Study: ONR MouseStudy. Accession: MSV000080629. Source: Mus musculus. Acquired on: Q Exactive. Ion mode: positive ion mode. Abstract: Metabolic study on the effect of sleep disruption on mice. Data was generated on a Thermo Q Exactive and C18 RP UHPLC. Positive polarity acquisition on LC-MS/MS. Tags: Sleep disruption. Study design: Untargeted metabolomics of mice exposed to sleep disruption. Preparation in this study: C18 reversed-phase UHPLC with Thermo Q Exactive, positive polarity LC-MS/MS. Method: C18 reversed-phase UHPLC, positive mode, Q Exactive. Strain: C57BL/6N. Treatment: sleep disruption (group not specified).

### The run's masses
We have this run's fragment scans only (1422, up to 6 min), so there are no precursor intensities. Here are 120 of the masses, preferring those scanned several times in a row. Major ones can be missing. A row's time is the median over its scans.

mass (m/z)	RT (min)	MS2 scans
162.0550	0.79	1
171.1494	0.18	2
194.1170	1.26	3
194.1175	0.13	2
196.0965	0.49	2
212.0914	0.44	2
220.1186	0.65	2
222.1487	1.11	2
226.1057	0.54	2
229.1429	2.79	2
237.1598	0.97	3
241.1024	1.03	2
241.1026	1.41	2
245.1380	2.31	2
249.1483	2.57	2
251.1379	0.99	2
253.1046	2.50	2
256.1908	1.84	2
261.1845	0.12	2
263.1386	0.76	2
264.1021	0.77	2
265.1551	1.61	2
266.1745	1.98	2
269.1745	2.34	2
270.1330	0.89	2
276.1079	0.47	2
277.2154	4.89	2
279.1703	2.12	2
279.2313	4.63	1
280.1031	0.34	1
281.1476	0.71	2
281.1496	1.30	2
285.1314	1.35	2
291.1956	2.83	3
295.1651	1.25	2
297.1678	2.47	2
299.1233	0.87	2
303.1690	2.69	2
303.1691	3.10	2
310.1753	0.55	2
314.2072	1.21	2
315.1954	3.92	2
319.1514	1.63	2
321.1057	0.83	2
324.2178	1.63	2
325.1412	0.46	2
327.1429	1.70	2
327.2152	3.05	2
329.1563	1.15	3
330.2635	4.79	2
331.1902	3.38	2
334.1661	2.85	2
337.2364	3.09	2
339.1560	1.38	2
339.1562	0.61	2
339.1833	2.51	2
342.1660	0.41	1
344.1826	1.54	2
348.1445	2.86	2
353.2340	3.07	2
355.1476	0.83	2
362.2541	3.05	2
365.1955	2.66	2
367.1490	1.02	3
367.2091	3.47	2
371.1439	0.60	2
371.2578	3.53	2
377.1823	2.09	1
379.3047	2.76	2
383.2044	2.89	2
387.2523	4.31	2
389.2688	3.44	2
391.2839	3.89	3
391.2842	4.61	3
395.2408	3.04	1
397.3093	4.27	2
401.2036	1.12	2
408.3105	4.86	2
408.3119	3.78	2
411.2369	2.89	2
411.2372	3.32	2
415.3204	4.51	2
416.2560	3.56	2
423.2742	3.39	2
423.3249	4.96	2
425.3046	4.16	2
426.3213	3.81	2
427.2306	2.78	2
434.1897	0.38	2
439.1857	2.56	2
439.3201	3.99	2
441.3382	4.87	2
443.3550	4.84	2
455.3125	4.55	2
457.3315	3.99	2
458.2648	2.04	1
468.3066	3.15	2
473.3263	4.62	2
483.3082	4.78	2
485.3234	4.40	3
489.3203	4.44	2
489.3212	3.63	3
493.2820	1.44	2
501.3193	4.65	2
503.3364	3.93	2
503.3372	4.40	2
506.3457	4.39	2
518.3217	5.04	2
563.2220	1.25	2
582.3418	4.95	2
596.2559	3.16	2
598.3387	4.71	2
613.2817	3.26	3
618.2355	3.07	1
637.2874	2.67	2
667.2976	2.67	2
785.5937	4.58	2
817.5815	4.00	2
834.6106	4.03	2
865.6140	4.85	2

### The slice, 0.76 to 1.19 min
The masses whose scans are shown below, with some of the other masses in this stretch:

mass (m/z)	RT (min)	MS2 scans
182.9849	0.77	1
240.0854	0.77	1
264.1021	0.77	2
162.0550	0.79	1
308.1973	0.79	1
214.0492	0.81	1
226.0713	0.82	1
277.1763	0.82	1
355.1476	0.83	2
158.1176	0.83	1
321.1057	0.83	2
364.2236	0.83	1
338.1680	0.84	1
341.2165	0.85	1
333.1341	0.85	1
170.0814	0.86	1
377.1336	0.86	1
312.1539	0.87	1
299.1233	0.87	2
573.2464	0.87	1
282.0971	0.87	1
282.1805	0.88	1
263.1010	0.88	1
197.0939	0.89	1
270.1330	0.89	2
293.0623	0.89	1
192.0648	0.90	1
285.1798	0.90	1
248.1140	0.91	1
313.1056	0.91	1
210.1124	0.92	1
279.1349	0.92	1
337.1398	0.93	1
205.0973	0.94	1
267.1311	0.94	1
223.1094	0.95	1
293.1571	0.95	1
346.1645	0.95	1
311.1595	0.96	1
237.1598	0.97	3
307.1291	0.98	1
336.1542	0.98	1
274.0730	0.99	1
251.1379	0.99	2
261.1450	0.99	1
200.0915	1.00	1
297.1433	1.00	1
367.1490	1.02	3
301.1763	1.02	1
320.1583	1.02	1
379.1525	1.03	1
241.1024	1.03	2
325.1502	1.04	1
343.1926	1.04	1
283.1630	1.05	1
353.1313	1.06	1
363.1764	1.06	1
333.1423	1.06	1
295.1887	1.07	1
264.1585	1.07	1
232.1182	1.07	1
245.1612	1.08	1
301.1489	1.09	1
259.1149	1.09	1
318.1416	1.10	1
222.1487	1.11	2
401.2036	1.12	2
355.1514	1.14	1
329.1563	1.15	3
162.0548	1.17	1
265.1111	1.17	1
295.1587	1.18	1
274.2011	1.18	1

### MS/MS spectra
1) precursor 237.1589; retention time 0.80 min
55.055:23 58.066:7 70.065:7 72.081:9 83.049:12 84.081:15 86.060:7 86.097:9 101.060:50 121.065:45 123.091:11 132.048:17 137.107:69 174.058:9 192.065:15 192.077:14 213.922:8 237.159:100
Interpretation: Best ion formula, uncertain: C13H21N2O2+.

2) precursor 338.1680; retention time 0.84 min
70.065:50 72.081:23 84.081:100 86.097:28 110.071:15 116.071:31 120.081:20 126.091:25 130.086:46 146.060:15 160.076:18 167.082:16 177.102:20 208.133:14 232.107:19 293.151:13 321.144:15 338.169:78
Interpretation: C14H25N3NaO5+; most likely C14H25N3O5 as [M+Na]+. No structure assigned. This ion alone may not settle the call.

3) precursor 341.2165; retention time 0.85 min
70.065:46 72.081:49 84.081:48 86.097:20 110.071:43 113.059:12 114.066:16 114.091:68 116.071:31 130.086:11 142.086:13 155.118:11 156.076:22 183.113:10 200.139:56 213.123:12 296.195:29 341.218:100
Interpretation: Losses from the precursor: CH3NO to 296.195. C16H29N4O4+; most likely C16H28N4O4 as [M+H]+. No structure assigned.

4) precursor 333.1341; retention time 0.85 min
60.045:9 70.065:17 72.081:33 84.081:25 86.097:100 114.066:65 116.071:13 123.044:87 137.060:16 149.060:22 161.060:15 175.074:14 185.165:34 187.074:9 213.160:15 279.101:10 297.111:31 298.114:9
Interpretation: Fragments with one fitting formula: 116.071 C5H10NO2+, 86.097 C5H12N+, 84.081 C5H10N+, 72.081 C4H10N+, 70.065 C4H8N+. Often a marker: 86.097 (leucine or isoleucine immonium), 84.081 (lysine or pipecolate immonium), 70.065 (proline immonium); isomers are possible. Formula candidates: C19H17N4O2+ 0.35.

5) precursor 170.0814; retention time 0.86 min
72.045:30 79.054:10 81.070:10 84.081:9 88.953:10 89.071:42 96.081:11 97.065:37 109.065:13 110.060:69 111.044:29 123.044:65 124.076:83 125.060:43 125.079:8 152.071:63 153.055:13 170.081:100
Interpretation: The ion is C8H12NO3+.

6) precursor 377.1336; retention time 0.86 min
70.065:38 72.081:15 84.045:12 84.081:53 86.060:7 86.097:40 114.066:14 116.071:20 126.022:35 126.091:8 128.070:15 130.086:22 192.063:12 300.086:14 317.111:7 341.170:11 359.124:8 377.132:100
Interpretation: Losses from the precursor: H2O to 359.124, C2H4O2 to 317.111. Best ion formula, uncertain: C16H22N2NaO7+. This ion alone may not settle the call.

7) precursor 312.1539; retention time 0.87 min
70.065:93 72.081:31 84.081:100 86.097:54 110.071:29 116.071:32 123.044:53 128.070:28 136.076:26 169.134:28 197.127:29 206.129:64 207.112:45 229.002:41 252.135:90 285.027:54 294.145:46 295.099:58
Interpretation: Losses from the precursor: H2O to 294.145. Best ion formula, uncertain: C12H23N3NaO5+. This ion alone may not settle the call.

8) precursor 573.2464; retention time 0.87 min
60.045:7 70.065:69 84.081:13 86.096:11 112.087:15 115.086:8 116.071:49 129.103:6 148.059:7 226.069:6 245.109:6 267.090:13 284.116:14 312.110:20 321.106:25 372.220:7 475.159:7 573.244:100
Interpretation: Fragments with one fitting formula: 116.071 C5H10NO2+, 115.086 C5H11N2O+, 86.096 C5H12N+, 84.081 C5H10N+, 70.065 C4H8N+. Often a marker: 86.096 (leucine or isoleucine immonium), 84.081 (lysine or pipecolate immonium), 70.065 (proline immonium); isomers are possible.

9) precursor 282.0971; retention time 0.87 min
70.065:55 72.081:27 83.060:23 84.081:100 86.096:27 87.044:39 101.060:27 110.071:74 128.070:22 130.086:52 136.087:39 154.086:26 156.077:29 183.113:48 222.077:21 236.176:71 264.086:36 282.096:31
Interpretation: Losses from the precursor: H2O to 264.086, C2H4O2 to 222.077. C13H16NO6+; most likely C13H15NO6 as [M+H]+. No structure assigned.

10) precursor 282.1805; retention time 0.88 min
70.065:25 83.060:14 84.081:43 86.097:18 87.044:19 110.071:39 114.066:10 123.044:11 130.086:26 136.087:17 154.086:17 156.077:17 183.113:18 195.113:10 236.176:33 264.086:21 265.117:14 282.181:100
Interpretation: C14H24N3O3+; most likely C14H23N3O3 as [M+H]+. No structure assigned. Likely class: Carboxylic acids and derivatives.
Chance of each structure for C14H23N3O3 [M+H]+:
  His-C8:0, CCCCCCCC(=O)NC(Cc1ncc[nH]1)C(=O)O 15%
  3-(1H-imidazol-5-yl)-2-(octanoylamino)propanoic acid, CCCCCCCC(=O)NC(Cc1cnc[nH]1)C(=O)O 5%
  other 80%

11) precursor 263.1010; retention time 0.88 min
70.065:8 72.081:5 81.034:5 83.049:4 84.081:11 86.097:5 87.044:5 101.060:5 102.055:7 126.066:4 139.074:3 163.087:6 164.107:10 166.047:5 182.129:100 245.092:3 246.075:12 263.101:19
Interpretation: Losses from the precursor: NH3 to 246.075. Fragments with one fitting formula: 102.055 C4H8NO2+, 84.081 C5H10N+, 81.034 C5H5O+, 70.065 C4H8N+.

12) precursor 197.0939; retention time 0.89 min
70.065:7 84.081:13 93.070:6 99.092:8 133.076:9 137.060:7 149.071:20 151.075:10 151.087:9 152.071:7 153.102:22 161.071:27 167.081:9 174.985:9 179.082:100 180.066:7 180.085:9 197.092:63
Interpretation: Fragments with one fitting formula: 152.071 C8H10NO2+, 133.076 C8H9N2+, 99.092 C5H11N2+, 84.081 C5H10N+, 70.065 C4H8N+.

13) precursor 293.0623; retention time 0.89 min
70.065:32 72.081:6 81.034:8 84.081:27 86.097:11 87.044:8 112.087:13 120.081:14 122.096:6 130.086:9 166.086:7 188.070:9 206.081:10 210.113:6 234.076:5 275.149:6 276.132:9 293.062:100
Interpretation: Fragments with one fitting formula: 87.044 C4H7O2+, 86.097 C5H12N+, 84.081 C5H10N+, 81.034 C5H5O+, 70.065 C4H8N+. Often a marker: 86.097 (leucine or isoleucine immonium), 84.081 (lysine or pipecolate immonium), 70.065 (proline immonium); isomers are possible.

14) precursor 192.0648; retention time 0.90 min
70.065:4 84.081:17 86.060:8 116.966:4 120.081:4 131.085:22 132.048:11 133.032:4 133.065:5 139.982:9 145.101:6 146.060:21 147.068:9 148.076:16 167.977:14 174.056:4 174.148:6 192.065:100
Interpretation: Losses from the precursor: CO2 to 148.076, CH2O2 to 146.060. C10H10NO3+; most likely C10H9NO3 as [M+H]+. No structure assigned.

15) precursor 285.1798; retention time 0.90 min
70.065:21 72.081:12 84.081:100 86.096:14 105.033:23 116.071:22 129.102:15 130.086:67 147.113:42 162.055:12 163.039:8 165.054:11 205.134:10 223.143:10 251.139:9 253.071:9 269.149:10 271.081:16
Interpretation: Fragments with one fitting formula: 147.113 C6H15N2O2+, 116.071 C5H10NO2+, 86.096 C5H12N+, 84.081 C5H10N+, 70.065 C4H8N+. Often a marker: 84.081 (lysine or pipecolate immonium), 70.065 (proline immonium); isomers are possible. Formula candidates: C14H25N2O4+ 0.14.

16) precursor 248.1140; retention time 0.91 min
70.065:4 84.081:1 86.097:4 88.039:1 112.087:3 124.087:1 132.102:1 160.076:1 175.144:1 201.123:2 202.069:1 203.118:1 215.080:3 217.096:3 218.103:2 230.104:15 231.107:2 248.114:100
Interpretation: Losses from the precursor: H2O to 230.104, CH2O to 218.103. Best ion formula, uncertain: C10H18NO6+. This scan alone may not settle the call.

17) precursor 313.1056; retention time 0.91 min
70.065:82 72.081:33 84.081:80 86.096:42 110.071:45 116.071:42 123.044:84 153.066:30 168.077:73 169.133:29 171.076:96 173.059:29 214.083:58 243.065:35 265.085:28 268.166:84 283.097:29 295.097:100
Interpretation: Losses from the precursor: H2O to 295.097, CH2O to 283.097. Fragments with one fitting formula: 171.076 C7H11N2O3+, 110.071 C5H8N3+, 86.096 C5H12N+, 84.081 C5H10N+, 70.065 C4H8N+. Often a marker: 110.071 (histidine immonium), 86.096 (leucine or isoleucine immonium), 84.081 (lysine or pipecolate immonium); isomers are possible. Formula candidates: C13H18ClN4O3+ 0.12.

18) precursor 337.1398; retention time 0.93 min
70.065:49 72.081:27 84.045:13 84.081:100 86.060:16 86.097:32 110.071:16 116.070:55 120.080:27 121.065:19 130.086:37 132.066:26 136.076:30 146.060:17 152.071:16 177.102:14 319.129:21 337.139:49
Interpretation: Losses from the precursor: H2O to 319.129. Best ion formula, uncertain: C16H21N2O6+. This ion alone may not settle the call.

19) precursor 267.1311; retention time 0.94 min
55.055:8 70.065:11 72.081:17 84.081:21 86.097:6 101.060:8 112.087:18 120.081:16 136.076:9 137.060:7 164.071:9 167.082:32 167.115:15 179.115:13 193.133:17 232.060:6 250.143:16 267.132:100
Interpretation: Best ion formula, uncertain: C11H20N2NaO4+.

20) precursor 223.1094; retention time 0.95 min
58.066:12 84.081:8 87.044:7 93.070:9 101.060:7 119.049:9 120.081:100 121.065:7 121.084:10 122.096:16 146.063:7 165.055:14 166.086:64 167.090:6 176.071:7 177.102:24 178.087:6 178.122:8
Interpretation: Fragments with one fitting formula: 122.096 C8H12N+, 120.081 C8H10N+, 93.070 C7H9+, 84.081 C5H10N+, 58.066 C3H8N+. Often a marker: 120.081 (phenylalanine immonium); isomers are possible.

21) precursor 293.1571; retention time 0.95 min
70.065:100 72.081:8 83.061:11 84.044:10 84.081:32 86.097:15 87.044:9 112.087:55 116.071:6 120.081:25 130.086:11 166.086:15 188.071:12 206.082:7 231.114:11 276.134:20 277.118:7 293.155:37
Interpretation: Fragments with one fitting formula: 120.081 C8H10N+, 86.097 C5H12N+, 84.081 C5H10N+, 83.061 C4H7N2+, 70.065 C4H8N+. Often a marker: 120.081 (phenylalanine immonium), 84.081 (lysine or pipecolate immonium), 70.065 (proline immonium); isomers are possible. Formula candidates: C12H22N4NaO3+ 0.23.

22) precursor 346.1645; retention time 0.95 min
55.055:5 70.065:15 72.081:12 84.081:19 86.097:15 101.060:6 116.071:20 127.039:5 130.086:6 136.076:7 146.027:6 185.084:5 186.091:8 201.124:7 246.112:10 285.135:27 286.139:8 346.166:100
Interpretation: Fragments with one fitting formula: 116.071 C5H10NO2+, 86.097 C5H12N+, 84.081 C5H10N+, 72.081 C4H10N+, 70.065 C4H8N+. Often a marker: 86.097 (leucine or isoleucine immonium), 84.081 (lysine or pipecolate immonium), 70.065 (proline immonium); isomers are possible. Formula candidates: C19H24NO5+ 0.73.

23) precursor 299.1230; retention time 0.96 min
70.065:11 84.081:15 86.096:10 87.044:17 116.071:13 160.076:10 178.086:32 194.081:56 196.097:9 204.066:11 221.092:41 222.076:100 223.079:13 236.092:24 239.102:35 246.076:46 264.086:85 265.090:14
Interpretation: Appears at about the same time as scan 9, and the two masses fit one molecule, C13H15NO6, as [M+H]+ there and [M+NH4]+ here. So this ion is probably C13H19N2O6+.
Chance of each structure for C13H15NO6 [M+NH4]+:
  O=C(O)CCc1cc(O)c2n(c1=O)C(C(=O)O)CCC2 16%
  other 84%

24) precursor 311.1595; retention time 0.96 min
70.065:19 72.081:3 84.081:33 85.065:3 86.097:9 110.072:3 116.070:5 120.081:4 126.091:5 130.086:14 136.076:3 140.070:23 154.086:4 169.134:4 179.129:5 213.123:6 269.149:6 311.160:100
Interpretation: Best ion formula, uncertain: C15H23N2O5+.

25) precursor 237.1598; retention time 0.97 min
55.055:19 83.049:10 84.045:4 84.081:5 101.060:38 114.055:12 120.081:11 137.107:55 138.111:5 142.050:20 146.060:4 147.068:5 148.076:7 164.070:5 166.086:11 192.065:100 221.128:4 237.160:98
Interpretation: C13H21N2O2+; most likely C13H20N2O2 as [M+H]+. No structure assigned. This scan alone may not settle the call.
Chance of each structure for C13H20N2O2 [M+H]+:
  N-(4-aminobutyl)-3-(4-hydroxyphenyl)propanimidic acid, NCCCCNC(=O)CCc1ccc(O)cc1 18%
  N-(4-aminobutyl)-3-(2-hydroxyphenyl)propanamide, NCCCCNC(=O)CCc1ccccc1O 10%
  other 72%

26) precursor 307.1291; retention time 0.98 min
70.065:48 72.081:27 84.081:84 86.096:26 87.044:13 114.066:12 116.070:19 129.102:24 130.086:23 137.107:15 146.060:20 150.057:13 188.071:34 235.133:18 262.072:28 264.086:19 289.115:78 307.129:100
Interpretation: Losses from the precursor: C2H7N to 262.072. Tentatively CC(O)C(NC(Cc1c[nH]c2ccccc12)C(=O)O)C(=O)O or a related isomer (C15H18N2O5, [M+H]+). Likely class: Carboxylic acids and derivatives.
Chance of each structure for C15H18N2O5 [M+H]+:
  CC(O)C(NC(Cc1c[nH]c2ccccc12)C(=O)O)C(=O)O 37%
  other 63%

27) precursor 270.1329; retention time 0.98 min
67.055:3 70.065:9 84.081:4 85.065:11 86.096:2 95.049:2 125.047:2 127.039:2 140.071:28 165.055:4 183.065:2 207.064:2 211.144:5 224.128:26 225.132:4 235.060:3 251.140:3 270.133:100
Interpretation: Losses from the precursor: CH2O2 to 224.128, C8H13NO5 to 67.055. C13H20NO5+; most likely C13H19NO5 as [M+H]+. No structure assigned. This scan alone may not settle the call.

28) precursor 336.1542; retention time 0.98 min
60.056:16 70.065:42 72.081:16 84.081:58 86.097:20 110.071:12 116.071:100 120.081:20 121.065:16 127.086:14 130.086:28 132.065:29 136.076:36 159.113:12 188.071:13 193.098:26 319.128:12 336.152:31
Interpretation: Losses from the precursor: NH3 to 319.128. C16H22N3O5+; most likely C16H21N3O5 as [M+H]+. No structure assigned. Likely class: Carboxylic acids and derivatives.
Chance of each structure for C16H21N3O5 [M+H]+:
  Gly-Tyr-Pro, NCC(=O)NC(Cc1ccc(O)cc1)C(=O)N1CCCC1C(=O)O 14%
  other 86%

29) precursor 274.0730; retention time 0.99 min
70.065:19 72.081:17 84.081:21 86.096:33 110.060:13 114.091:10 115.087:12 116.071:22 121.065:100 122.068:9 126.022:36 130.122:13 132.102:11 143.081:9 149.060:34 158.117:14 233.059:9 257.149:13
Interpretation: C11H16NO5S+; most likely C11H15NO5S as [M+H]+. No structure assigned.
Chance of each structure for C11H15NO5S [M+H]+:
  O=C(CCc1cccc(O)c1)NCCS(=O)(=O)O (in silico) 19%
  other 81%

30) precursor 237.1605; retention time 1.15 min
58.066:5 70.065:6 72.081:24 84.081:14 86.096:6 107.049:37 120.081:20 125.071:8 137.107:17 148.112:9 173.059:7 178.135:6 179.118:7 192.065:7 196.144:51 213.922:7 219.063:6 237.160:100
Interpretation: C13H21N2O2+; most likely C13H20N2O2 as [M+H]+. No structure assigned.
Chance of each structure for C13H20N2O2 [M+H]+:
  N-(4-aminobutyl)-3-(4-hydroxyphenyl)propanimidic acid, NCCCCNC(=O)CCc1ccc(O)cc1 48%
  N-(4-aminobutyl)-3-(2-hydroxyphenyl)propanamide, NCCCCNC(=O)CCc1ccccc1O 3%
  other 49%

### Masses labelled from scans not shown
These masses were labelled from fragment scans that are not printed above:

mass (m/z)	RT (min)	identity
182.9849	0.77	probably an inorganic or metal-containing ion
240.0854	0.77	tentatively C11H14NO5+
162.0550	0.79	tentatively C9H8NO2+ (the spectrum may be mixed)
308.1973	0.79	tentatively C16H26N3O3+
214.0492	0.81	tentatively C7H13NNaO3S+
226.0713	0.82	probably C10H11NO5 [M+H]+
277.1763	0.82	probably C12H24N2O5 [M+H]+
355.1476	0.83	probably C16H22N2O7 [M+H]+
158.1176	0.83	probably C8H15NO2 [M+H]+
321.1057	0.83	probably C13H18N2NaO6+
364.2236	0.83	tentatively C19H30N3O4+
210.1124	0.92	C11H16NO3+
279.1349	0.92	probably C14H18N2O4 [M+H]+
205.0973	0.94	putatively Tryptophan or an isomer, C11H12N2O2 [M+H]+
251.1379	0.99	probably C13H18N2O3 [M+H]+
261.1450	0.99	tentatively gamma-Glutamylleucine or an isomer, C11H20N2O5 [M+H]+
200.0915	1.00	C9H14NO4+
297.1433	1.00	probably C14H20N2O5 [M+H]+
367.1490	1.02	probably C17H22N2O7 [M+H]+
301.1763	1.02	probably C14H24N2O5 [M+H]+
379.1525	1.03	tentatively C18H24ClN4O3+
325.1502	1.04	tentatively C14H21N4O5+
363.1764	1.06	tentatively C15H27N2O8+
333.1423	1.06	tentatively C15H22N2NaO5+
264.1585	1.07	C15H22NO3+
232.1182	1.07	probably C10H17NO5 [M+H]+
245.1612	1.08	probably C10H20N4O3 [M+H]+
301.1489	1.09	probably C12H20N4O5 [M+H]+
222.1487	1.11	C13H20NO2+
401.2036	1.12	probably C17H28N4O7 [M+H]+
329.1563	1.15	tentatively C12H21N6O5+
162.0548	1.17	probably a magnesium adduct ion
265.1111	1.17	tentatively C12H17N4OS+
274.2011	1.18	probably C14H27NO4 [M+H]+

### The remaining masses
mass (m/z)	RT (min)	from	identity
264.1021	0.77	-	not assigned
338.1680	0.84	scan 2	probably C14H25N3O5 [M+Na]+
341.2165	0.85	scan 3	probably C16H28N4O4 [M+H]+
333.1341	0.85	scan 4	not assigned
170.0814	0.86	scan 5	C8H12NO3+
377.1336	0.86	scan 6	tentatively C16H22N2NaO7+
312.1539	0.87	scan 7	tentatively C12H23N3NaO5+
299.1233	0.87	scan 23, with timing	probably [M+NH4]+ of the molecule that gives 282.0971 (C13H15NO6)
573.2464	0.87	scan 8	not assigned
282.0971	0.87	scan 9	probably C13H15NO6 [M+H]+
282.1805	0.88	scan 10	probably C14H23N3O3 [M+H]+
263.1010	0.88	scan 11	not assigned
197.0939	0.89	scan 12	not assigned
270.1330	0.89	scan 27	probably C13H19NO5 [M+H]+
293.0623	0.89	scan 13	not assigned
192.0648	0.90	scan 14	probably C10H9NO3 [M+H]+
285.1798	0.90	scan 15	not assigned
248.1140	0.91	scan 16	tentatively C10H18NO6+
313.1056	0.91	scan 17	not assigned
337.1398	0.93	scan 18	tentatively C16H21N2O6+
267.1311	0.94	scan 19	tentatively C11H20N2NaO4+
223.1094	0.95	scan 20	not assigned
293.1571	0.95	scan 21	not assigned
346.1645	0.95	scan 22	not assigned
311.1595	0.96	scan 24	tentatively C15H23N2O5+
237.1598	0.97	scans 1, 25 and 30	probably C13H20N2O2 [M+H]+
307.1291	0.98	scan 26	tentatively CC(O)C(NC(Cc1c[nH]c2ccccc12)C(=O)O)C(=O)O or an isomer, C15H18N2O5 [M+H]+
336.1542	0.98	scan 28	probably C16H21N3O5 [M+H]+
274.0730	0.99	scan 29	probably C11H15NO5S [M+H]+
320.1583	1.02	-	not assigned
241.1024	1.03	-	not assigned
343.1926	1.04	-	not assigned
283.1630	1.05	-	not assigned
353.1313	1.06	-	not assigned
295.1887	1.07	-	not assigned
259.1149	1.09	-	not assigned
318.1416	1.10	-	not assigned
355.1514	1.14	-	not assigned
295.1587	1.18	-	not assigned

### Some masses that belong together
- At 0.87 min, 2 masses probably come from one molecule, C13H15NO6: 282.0971 [M+H]+ and 299.1233 [M+NH4]+.